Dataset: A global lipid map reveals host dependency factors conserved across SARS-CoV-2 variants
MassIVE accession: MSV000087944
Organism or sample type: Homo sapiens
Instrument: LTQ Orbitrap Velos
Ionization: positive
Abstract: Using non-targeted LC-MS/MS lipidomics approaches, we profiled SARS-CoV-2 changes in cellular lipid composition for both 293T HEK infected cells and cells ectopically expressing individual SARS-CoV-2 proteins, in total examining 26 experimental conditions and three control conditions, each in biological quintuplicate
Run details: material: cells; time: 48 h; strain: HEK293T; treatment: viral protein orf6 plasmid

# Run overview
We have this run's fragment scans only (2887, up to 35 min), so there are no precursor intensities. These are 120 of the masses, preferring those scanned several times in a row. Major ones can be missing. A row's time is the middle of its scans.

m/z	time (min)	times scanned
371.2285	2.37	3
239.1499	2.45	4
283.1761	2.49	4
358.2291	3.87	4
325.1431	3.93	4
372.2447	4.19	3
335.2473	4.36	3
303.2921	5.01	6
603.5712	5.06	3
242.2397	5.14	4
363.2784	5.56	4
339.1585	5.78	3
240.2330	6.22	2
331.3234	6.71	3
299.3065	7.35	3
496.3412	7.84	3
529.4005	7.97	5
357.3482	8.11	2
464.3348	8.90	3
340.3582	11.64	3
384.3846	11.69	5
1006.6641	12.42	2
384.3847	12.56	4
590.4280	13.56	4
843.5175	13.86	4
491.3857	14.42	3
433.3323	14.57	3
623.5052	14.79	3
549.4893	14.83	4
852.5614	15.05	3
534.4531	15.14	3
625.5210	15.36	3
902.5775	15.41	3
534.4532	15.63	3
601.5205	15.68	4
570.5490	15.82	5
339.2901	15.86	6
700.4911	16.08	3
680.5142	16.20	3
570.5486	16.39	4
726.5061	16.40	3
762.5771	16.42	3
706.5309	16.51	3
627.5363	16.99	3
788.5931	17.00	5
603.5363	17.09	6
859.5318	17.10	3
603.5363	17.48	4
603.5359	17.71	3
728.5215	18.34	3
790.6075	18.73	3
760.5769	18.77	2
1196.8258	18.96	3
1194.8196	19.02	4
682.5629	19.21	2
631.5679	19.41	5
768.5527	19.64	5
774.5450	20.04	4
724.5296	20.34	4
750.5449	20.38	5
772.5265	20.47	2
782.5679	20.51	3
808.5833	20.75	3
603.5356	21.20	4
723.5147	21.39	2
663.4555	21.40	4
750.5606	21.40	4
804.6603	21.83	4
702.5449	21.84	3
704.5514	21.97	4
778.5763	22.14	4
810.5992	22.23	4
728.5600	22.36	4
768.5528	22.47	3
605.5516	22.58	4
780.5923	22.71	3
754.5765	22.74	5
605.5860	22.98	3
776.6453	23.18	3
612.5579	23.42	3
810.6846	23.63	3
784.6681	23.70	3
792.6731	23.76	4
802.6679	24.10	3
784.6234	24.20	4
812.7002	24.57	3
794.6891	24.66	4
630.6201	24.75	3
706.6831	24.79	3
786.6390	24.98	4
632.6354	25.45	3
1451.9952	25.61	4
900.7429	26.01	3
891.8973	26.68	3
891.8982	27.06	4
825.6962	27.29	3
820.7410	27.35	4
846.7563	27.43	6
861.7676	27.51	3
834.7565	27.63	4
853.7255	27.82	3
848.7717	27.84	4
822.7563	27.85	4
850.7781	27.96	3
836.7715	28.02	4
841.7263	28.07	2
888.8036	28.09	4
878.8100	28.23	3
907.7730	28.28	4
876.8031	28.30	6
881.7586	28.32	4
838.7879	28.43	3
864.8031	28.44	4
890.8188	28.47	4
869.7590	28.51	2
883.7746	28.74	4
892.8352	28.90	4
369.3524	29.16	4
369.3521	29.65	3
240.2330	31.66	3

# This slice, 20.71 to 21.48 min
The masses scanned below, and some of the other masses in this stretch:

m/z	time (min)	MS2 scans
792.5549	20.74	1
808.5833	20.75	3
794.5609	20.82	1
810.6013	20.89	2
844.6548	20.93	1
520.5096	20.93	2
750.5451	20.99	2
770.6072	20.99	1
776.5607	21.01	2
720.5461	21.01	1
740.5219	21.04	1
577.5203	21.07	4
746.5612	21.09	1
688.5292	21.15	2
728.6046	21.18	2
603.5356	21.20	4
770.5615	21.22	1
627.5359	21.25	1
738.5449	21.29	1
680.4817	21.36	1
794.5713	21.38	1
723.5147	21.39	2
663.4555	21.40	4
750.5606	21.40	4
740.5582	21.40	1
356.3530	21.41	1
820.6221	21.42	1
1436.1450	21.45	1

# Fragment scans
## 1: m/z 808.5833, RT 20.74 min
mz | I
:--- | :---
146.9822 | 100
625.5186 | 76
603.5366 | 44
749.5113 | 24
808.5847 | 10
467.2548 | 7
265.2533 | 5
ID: C44H84NNaO8P+; most likely C44H84NO8P as [M+Na]+. No structure assigned. Confidence 0.70. Likely class: Glycerophospholipids.
Assigned peaks: 146.9822 C2H5NaO4P+ | 265.2533 C18H33O+ | 467.2548 C23H41NaO6P+ | 603.5366 C39H71O4+ | 749.5113 C41H75NaO8P+ (loss of C3H9N) | 808.5847 C44H84NNaO8P+ precursor

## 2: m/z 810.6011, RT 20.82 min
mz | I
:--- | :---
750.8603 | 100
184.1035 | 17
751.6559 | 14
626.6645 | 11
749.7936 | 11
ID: Tentative composition C46H85NO8P+. A better scan would help confirm this. Some main peaks are unassigned, so the spectrum may be mixed.

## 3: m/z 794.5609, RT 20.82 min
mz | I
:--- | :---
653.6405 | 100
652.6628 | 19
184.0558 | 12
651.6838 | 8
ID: Tentative composition C45H79NO8P+. What was isolated is the M+2 isotope of that ion.

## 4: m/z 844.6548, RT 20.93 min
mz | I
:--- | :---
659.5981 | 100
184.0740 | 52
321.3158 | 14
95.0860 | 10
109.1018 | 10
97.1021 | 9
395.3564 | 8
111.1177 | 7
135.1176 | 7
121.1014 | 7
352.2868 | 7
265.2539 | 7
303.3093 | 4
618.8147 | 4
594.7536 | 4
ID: By mass alone: 135.1176 C10H15+, 121.1014 C9H13+, 111.1177 C8H15+, 109.1018 C8H13+, 97.1021 C7H13+, 95.0860 C7H11+. No formula scored well. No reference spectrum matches.

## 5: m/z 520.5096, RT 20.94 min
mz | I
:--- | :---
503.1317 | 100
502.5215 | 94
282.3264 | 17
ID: Composition C34H66NO2+; not identified further. A better scan would help confirm this. Some main peaks are unassigned, so the spectrum may be mixed.

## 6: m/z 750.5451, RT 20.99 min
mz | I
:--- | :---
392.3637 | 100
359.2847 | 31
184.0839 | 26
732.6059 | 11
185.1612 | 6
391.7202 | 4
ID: Tentative composition C43H77NO7P+. A better scan would help confirm this.

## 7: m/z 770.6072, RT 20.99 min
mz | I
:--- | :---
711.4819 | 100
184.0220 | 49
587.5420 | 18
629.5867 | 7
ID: Tentative composition C44H85NO7P+. Some main peaks are unassigned, so the spectrum may be mixed.

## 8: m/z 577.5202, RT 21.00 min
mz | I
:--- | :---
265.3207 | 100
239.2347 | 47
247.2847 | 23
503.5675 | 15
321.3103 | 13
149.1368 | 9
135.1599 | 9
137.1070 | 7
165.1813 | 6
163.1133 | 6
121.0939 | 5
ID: Tentative composition C37H69O4+. Some main peaks are unassigned, so the spectrum may be mixed.

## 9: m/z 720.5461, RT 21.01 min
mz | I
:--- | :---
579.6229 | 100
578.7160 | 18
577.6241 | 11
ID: Tentative composition C39H77NO8P+. What was isolated is the M+2 isotope of that ion.

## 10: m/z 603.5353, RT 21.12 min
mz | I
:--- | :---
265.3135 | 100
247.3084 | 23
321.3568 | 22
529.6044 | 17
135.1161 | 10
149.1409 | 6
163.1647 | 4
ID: Tentative composition C39H71O4+. Some main peaks are unassigned, so the spectrum may be mixed.

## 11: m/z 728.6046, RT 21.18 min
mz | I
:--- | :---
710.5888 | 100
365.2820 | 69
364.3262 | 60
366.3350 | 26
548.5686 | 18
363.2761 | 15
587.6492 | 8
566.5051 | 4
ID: Tentative composition C42H82NO8+. A better scan would help confirm this.

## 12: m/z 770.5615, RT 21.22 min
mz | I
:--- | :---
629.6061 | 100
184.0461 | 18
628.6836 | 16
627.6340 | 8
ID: Tentative composition C43H79NO8P+. What was isolated is the M+2 isotope of that ion.

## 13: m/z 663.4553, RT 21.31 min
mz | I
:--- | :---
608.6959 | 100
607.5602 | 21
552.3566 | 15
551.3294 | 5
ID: Composition C42H64O4P+; not identified further. A better scan would help confirm this. Some main peaks are unassigned, so the spectrum may be mixed.

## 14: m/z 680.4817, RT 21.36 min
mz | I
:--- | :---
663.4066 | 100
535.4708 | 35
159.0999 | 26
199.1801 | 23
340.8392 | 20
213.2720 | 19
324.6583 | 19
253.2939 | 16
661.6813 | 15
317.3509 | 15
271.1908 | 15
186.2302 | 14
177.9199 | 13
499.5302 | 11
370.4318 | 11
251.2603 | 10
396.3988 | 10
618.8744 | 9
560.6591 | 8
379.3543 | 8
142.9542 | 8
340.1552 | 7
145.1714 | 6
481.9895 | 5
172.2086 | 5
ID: Tentative composition C42H67NO4P+. Another ion of the same compound would help confirm this. Some main peaks are unassigned, so the spectrum may be mixed.

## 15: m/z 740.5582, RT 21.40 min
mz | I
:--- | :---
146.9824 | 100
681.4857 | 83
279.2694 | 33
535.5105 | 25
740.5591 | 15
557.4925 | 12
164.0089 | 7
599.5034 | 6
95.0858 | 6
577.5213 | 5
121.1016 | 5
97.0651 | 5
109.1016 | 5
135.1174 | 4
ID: C40H80NNaO7P+; most likely C40H80NO7P as [M+Na]+. No structure assigned. Confidence 0.88. Likely class: Glycerophospholipids.
Assigned peaks: 95.0858 C7H11+ | 97.0651 C6H9O+ | 109.1016 C8H13+ | 121.1016 C9H13+ | 135.1174 C10H15+ | 146.9824 C2H5NaO4P+ | 164.0089 C2H8NNaO4P+ | 279.2694 C19H35O+ | 535.5105 C35H67O3+ | 577.5213 C37H69O4+ | 681.4857 C37H71NaO7P+ (loss of C3H9N) | 740.5591 C40H80NNaO7P+ precursor

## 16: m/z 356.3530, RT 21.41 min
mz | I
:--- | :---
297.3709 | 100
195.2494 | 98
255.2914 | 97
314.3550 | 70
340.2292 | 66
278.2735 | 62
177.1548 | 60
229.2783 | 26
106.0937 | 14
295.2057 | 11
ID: Composition C22H46NO2+; not identified further. Some main peaks are unassigned, so the spectrum may be mixed.

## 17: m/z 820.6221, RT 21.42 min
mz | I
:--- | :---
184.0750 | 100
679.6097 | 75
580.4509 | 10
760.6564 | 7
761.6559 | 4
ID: Tentative composition C48H87NO7P+.

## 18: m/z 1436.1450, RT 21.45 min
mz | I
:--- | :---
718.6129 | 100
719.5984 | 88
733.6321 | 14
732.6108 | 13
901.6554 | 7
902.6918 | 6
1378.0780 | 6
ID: Tentative composition C80H161N2O14P2+. Another ion of the same compound would help confirm this. Some main peaks are unassigned, so the spectrum may be mixed.

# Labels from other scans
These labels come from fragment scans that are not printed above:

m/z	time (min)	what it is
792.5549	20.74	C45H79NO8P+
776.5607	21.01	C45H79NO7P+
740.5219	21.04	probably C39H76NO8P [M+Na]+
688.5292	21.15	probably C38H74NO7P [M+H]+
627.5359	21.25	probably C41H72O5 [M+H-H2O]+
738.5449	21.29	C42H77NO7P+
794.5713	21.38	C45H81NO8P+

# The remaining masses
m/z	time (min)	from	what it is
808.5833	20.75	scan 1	probably C44H84NO8P [M+Na]+
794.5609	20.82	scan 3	perhaps an isotope peak of C45H79NO8P+
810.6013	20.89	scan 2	tentatively C46H85NO8P+ (the spectrum may be mixed)
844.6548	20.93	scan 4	unknown
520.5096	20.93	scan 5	probably C34H66NO2+ (the spectrum may be mixed)
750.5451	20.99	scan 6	tentatively C43H77NO7P+
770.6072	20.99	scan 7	tentatively C44H85NO7P+ (the spectrum may be mixed)
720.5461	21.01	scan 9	perhaps an isotope peak of C39H77NO8P+
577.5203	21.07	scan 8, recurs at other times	tentatively C37H69O4+ (the spectrum may be mixed) (perhaps background, or a peak's tail)
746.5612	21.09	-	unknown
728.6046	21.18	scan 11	tentatively C42H82NO8+
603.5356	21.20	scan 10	tentatively C39H71O4+ (the spectrum may be mixed)
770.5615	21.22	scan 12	perhaps an isotope peak of C43H79NO8P+
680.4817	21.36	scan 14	tentatively C42H67NO4P+ (the spectrum may be mixed)
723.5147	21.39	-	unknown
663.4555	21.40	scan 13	probably C42H64O4P+ (the spectrum may be mixed)
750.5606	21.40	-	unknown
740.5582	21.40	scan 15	probably C40H80NO7P [M+Na]+
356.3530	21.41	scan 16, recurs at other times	probably C22H46NO2+ (the spectrum may be mixed) (perhaps background, or a peak's tail)
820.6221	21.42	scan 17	tentatively C48H87NO7P+
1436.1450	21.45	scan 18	tentatively C80H161N2O14P2+ (the spectrum may be mixed)